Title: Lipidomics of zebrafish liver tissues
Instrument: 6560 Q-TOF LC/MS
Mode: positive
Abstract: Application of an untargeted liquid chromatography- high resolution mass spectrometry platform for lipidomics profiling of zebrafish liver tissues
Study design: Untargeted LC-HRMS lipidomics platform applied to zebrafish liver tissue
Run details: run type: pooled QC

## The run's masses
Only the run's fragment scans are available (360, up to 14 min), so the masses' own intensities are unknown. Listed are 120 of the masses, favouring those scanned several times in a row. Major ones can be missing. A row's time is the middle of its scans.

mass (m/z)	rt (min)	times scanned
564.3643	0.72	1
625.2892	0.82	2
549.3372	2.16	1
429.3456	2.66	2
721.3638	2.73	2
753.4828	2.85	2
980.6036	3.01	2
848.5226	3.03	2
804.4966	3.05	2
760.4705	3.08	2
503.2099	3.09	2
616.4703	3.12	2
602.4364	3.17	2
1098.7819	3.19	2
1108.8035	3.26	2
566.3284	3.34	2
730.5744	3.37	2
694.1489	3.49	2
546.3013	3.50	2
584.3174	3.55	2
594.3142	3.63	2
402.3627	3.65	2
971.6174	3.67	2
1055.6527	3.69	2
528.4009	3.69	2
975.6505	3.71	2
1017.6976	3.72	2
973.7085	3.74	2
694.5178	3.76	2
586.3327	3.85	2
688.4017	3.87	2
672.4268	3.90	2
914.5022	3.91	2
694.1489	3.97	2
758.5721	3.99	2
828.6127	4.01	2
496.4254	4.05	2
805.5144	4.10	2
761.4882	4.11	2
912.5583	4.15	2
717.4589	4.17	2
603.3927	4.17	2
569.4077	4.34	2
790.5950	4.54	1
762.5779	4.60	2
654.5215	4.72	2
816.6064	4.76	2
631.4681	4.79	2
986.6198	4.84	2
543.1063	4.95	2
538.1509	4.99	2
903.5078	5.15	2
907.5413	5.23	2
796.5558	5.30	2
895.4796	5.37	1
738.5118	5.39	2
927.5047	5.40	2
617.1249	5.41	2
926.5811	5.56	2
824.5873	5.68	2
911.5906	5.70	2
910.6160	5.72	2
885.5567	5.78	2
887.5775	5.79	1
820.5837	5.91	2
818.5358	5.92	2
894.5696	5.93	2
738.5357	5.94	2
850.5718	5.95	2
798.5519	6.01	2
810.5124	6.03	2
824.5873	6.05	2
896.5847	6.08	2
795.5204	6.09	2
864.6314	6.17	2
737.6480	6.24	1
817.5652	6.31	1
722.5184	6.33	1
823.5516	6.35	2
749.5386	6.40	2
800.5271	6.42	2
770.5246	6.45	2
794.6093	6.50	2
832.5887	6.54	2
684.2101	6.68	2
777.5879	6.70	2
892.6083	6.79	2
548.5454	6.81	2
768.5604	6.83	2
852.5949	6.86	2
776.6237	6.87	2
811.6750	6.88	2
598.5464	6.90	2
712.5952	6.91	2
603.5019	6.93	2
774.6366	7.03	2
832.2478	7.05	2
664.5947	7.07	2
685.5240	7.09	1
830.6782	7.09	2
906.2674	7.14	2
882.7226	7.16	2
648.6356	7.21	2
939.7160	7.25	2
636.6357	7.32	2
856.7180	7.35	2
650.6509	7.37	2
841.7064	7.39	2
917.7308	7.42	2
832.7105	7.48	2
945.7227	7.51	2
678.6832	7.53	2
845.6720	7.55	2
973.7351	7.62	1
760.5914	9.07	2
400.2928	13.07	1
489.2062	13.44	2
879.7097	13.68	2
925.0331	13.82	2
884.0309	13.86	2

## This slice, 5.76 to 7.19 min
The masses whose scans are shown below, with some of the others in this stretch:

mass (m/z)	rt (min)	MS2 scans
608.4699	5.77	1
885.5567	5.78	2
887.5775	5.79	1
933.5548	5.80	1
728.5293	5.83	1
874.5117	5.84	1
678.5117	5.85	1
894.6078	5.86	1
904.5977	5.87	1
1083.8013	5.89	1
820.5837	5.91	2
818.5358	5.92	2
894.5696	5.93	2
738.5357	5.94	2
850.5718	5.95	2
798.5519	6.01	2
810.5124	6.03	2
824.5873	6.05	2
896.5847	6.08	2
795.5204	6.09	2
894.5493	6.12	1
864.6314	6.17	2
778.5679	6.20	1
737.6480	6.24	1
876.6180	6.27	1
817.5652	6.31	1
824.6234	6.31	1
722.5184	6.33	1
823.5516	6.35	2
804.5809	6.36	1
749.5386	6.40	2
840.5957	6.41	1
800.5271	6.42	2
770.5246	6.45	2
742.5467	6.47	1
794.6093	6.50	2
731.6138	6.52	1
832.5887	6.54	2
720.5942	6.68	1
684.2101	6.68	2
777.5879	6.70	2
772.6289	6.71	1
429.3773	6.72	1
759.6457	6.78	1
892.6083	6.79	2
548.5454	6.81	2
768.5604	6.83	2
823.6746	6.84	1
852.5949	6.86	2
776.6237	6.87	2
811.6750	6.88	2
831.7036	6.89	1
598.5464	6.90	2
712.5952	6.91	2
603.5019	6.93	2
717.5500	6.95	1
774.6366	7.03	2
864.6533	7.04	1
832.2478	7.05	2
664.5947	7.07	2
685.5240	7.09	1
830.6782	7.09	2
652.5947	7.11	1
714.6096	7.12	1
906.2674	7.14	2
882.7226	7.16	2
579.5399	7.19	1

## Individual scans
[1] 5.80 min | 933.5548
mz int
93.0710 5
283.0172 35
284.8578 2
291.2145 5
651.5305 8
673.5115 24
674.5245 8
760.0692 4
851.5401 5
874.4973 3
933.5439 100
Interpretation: Likely formula C49H83O13P ([M+Na]+, ion C49H83NaO13P+).
Assigned peaks:
283.0172: C6H13NaO9P+
291.2145: C15H31O5+
933.5439: C49H83NaO13P+ precursor

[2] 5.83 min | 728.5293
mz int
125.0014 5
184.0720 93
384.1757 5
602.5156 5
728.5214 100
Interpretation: Likely formula C40H74NO8P ([M+H]+, ion C40H75NO8P+). Class: Glycerophospholipids.
Assigned peaks:
184.0720: C5H15NO4P+
602.5156: C38H68NO4+
728.5214: C40H75NO8P+ precursor

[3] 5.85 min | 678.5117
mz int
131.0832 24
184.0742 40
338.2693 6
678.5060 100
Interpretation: Probably PC 28:0, C36H72NO8P, as [M+H]+.
Assigned peaks:
184.0742: C5H15NO4P+
338.2693: C20H36NO3+
678.5060: C36H73NO8P+ precursor

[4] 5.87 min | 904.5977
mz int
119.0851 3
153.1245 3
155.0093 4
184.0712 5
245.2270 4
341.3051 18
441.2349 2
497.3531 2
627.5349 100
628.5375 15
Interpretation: Level 3: PI 38:4 | C47H83O13P | [M+NH4]+. Only the total of carbons and double bonds is known.
Assigned peaks:
341.3051: C21H41O3+
627.5349: C41H71O4+

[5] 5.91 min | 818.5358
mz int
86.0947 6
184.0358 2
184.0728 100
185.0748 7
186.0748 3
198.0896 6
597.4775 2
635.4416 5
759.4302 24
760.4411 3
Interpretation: [M+H]+ of PC 38:8;O, C46H76NO9P.
Assigned peaks:
184.0728: C5H15NO4P+
198.0896: C6H17NO4P+

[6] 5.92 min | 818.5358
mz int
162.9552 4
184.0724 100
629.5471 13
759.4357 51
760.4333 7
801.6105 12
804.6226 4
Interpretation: Probably PC 38:8;O, C46H76NO9P, as [M+H]+. A better scan would help confirm this.
Assigned peaks:
184.0724: C5H15NO4P+
629.5471: C41H73O4+

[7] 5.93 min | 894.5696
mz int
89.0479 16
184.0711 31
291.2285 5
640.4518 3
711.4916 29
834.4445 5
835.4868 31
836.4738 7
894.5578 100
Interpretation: Ion formula probably C50H82NNaO9P+.
Assigned peaks:
291.2285: C17H32NaO2+
835.4868: C47H73NaO9P+ loss of C3H9N
894.5578: C50H82NNaO9P+ precursor

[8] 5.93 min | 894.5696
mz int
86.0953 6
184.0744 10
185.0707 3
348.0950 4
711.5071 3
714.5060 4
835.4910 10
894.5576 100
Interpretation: Ion formula probably C50H82NNaO9P+.
Assigned peaks:
86.0953: C5H12N+
835.4910: C47H73NaO9P+ loss of C3H9N
894.5576: C50H82NNaO9P+ precursor

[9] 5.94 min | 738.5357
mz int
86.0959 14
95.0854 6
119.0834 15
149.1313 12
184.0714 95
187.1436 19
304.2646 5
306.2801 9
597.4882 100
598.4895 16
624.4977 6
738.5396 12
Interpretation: Low-mass fragments fit 95.0854 C7H11+, 86.0959 C5H12N+. No formula scored well. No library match.

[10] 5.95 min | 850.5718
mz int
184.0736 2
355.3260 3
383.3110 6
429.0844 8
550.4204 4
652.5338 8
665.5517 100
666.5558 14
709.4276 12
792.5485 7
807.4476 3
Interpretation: Likely formula C47H80NO10P ([M+H]+, ion C47H81NO10P+).
Assigned peaks:
550.4204: C29H61NO6P+
709.4276: C38H64NO9P+•
792.5485: C45H79NO8P+ loss of C2H2O2

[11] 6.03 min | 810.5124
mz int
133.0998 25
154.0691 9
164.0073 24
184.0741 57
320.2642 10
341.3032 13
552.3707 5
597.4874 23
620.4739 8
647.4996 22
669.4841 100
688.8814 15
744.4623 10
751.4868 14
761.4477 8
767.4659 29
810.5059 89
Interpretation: Ion formula probably C47H73NO8P+.

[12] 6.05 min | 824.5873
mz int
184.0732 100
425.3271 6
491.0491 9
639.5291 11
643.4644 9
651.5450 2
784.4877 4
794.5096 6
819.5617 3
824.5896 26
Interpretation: Likely formula C46H82NO9P ([M+H]+, ion C46H83NO9P+). Class: Glycerophospholipids.
Assigned peaks:
184.0732: C5H15NO4P+
425.3271: C25H45O5+

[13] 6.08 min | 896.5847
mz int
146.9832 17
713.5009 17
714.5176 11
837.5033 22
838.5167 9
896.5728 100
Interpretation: Likely formula C50H84NO9P ([M+Na]+, ion C50H84NNaO9P+). Class: Glycerophospholipids.
Assigned peaks:
146.9832: C4H4O4P+
837.5033: C47H75NaO9P+ loss of C3H9N
896.5728: C50H84NNaO9P+ precursor

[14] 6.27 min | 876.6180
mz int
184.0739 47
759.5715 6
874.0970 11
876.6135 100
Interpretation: Probably PC 42:7;O, C50H86NO9P, as [M+H]+.
Assigned peaks:
184.0739: C5H15NO4P+
876.6135: C50H87NO9P+ precursor

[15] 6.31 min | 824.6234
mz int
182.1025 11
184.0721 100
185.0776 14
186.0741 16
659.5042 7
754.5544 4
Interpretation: The ion is C47H87NO8P+. Class: Glycerophospholipids.
Assigned peaks:
182.1025: C6H16NO5+
184.0721: C5H15NO4P+
754.5544: C46H77NO5P+

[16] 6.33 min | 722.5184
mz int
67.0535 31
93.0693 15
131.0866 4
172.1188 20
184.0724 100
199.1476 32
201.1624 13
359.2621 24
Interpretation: Ion formula probably C41H73NO7P+. Class: Glycerophospholipids.
Assigned peaks:
67.0535: C5H7+
93.0693: C7H9+
184.0724: C5H15NO4P+
199.1476: C15H19+
201.1624: C15H21+
359.2621: C26H33N+•

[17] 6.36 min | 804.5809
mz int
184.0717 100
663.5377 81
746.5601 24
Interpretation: Ion formula probably C43H83NO10P+.

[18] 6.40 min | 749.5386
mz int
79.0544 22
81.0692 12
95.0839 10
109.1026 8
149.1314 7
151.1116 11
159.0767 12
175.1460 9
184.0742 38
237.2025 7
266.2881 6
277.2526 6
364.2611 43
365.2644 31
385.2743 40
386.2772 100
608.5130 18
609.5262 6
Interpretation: Losses from the precursor: C2H8NO4P to 608.5130. Low-mass fragments fit 81.0692 C6H9+, 79.0544 C6H7+. No formula scored well. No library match.

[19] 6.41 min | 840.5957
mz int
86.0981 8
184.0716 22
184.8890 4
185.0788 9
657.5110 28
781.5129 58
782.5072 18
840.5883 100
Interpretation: Ion formula probably C48H84NNaO7P+. Class: Glycerophospholipids.
Assigned peaks:
185.0788: C7H14NaO4+
781.5129: C45H75NaO7P+ loss of C3H9N
782.5072: C44H74NNaO7P+ loss of C4H10
840.5883: C48H84NNaO7P+ precursor

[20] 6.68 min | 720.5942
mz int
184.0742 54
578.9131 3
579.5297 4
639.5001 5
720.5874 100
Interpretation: The ion is C40H83NO7P+.
Assigned peaks:
184.0742: C5H15NO4P+
720.5874: C40H83NO7P+ precursor

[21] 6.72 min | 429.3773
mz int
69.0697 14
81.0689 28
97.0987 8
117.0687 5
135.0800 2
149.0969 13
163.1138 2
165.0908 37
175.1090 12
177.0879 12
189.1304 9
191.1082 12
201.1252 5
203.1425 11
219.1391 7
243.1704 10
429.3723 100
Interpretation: Ion formula probably C29H49O2+.
Assigned peaks:
69.0697: C5H9+
81.0689: C6H9+
117.0687: C9H9+
135.0800: C9H11O+
149.0969: C10H13O+
165.0908: C10H13O2+
203.1425: C14H19O+
219.1391: C14H19O2+
429.3723: C29H49O2+ precursor

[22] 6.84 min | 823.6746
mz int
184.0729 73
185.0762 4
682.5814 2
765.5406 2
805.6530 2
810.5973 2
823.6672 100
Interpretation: Likely formula C48H91N2O6P ([M+H]+, ion C48H92N2O6P+).
Assigned peaks:
184.0729: C5H15NO4P+
823.6672: C48H92N2O6P+ precursor

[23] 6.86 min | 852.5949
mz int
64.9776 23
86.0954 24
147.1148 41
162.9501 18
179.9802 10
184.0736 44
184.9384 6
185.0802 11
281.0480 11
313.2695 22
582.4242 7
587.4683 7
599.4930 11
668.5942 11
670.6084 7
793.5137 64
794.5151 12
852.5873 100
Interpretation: Losses from the precursor: C3H9N to 793.5137. Low-mass fragments fit 86.0954 C5H12N+. No formula scored well. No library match.

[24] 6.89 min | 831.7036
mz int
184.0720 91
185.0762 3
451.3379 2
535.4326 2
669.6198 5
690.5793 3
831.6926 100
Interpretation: Likely formula C47H95N2O7P ([M+H]+, ion C47H96N2O7P+).
Assigned peaks:
184.0720: C5H15NO4P+
831.6926: C47H96N2O7P+ precursor

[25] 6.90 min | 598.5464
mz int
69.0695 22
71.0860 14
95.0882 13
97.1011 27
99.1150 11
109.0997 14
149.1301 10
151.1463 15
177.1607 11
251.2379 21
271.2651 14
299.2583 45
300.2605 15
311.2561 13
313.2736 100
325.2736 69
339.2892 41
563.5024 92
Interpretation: Lipid: DG 33:1 (C36H68O5, [M+NH4]+).
Assigned peaks:
69.0695: C5H9+
71.0860: C5H11+
97.1011: C7H13+
251.2379: C17H31O+
299.2583: C18H35O3+
311.2561: C19H35O3+
313.2736: C19H37O3+
325.2736: C20H37O3+
339.2892: C21H39O3+
563.5024: C36H67O4+ loss of H2O + NH3

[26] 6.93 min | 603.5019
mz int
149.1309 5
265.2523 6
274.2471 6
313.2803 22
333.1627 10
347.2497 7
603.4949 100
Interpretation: Appears at about the same time as scan 25, and the two masses fit one molecule, C36H68O5, as [M+NH4]+ there and [M+Na]+ here. So this ion is probably C36H68NaO5+.

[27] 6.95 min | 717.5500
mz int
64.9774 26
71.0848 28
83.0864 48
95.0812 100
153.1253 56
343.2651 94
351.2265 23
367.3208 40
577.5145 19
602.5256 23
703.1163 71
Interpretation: The ion is C45H74NaO5+. Another ion of the same compound would help confirm this.
Assigned peaks:
71.0848: C5H11+
83.0864: C6H11+
153.1253: C8H18NaO+
343.2651: C23H35O2+
367.3208: C23H43O3+

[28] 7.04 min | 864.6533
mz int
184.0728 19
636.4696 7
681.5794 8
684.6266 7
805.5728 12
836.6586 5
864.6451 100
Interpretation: Likely formula C50H90NO8P ([M+H]+, ion C50H91NO8P+). Class: Glycerophospholipids.
Assigned peaks:
184.0728: C5H15NO4P+
684.6266: C45H82NO3+
805.5728: C47H82O8P+ loss of C3H9N
864.6451: C50H91NO8P+ precursor

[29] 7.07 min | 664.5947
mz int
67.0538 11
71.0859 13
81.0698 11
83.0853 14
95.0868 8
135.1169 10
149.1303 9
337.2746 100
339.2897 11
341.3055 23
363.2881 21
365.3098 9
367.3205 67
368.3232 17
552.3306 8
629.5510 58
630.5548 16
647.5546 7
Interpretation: Fragments are those of a diacylglycerol. Mass fits DG 18:2_20:1, C41H74O5, as [M+NH4]+.
Assigned peaks:
67.0538: C5H7+
71.0859: C5H11+
81.0698: C6H9+
83.0853: C6H11+
135.1169: C10H15+
337.2746: C21H37O3+
339.2897: C21H39O3+
341.3055: C21H41O3+
363.2881: C23H39O3+
367.3205: C23H43O3+
629.5510: C41H73O4+ loss of H2O + NH3

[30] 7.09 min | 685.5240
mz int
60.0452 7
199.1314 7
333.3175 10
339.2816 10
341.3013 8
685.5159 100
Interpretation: Elutes with scan 29, and together they fit one molecule, C41H74O5, as [M+NH4]+ there and [M+K]+ here. The ion is then C41H74KO5+.

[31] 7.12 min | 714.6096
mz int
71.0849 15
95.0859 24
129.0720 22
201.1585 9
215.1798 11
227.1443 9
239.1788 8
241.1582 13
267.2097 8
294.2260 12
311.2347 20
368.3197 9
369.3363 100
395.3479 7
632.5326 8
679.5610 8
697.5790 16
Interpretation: Ion formula probably C45H80NO5+.
Assigned peaks:
71.0849: C5H11+
95.0859: C7H11+
215.1798: C16H23+
227.1443: C16H19O+
239.1788: C18H23+
241.1582: C17H21O+
267.2097: C20H27+
294.2260: C14H32NO5+
311.2347: C22H31O+
369.3363: C23H45O3+
679.5610: C45H75O4+ loss of H2O + NH3
697.5790: C45H77O5+ loss of NH3

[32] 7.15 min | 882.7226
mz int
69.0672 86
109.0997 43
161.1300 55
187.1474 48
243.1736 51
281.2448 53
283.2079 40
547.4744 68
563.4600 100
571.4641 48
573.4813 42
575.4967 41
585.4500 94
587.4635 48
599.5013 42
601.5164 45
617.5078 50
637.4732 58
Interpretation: No formula scored well. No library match.

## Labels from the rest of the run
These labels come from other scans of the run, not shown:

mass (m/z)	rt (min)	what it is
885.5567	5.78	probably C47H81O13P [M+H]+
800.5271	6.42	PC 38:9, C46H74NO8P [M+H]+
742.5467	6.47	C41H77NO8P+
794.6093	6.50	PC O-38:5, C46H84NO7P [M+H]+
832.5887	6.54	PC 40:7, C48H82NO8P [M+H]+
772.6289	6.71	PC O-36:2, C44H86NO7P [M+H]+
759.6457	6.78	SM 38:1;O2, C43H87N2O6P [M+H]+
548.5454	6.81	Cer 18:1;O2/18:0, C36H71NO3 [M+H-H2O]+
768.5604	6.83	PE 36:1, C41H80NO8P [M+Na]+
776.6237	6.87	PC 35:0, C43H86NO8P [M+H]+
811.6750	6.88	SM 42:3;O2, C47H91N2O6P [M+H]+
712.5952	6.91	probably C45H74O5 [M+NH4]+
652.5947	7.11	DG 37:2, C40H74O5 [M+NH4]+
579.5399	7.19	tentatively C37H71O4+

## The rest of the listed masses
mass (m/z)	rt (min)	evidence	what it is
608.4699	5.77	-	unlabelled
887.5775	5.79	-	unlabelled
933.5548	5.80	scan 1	probably C49H83O13P [M+Na]+
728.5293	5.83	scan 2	probably C40H74NO8P [M+H]+
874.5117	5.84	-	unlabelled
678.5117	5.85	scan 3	likely PC 28:0, C36H72NO8P [M+H]+
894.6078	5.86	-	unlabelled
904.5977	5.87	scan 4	PI 38:4, C47H83O13P [M+NH4]+
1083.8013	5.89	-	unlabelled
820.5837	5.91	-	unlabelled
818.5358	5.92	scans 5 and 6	PC 38:8;O, C46H76NO9P [M+H]+
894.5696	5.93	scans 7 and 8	tentatively C50H82NNaO9P+
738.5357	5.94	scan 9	unlabelled
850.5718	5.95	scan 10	probably C47H80NO10P [M+H]+
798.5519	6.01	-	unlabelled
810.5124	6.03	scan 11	tentatively C47H73NO8P+
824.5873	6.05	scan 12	probably C46H82NO9P [M+H]+
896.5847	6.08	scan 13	probably C50H84NO9P [M+Na]+
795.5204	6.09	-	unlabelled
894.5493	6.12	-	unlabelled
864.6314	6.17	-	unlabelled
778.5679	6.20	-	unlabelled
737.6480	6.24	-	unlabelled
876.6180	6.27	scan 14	likely PC 42:7;O, C50H86NO9P [M+H]+
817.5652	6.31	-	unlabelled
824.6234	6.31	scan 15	C47H87NO8P+
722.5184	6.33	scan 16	tentatively C41H73NO7P+
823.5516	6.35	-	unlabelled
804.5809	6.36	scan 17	tentatively C43H83NO10P+
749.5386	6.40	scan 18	unlabelled
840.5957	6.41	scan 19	tentatively C48H84NNaO7P+
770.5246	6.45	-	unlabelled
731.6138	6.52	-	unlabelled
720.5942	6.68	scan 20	C40H83NO7P+
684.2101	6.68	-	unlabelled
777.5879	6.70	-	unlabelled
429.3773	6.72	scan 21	tentatively C29H49O2+
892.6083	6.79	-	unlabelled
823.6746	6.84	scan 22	probably C48H91N2O6P [M+H]+
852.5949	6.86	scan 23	unlabelled
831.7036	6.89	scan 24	probably C47H95N2O7P [M+H]+
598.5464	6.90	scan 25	DG 33:1, C36H68O5 [M+NH4]+
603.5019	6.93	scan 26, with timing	probably [M+Na]+ of the molecule that gives 598.5464 (DG 33:1)
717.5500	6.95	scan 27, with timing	probably [M+Na]+ of the molecule that gives 712.5952 (C45H74O5)
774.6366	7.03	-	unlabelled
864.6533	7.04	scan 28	probably C50H90NO8P [M+H]+
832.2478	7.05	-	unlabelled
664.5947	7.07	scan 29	DG 18:2_20:1, C41H74O5 [M+NH4]+
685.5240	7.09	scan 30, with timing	probably [M+K]+ of the molecule that gives 664.5947 (DG 18:2_20:1)
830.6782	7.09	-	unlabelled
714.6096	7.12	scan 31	tentatively C45H80NO5+
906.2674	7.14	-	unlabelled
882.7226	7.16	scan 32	unlabelled

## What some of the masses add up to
- At 6.90 min, 2 masses probably come from one molecule, DG 33:1 (C36H68O5): 598.5464 [M+NH4]+ and 603.5019 [M+Na]+.
- At 6.91 min, 2 masses probably come from one molecule, C45H74O5: 712.5952 [M+NH4]+ and 717.5500 [M+Na]+.
- At 7.07 min, 2 masses probably come from one molecule, DG 18:2_20:1 (C41H74O5): 664.5947 [M+NH4]+ and 685.5240 [M+K]+.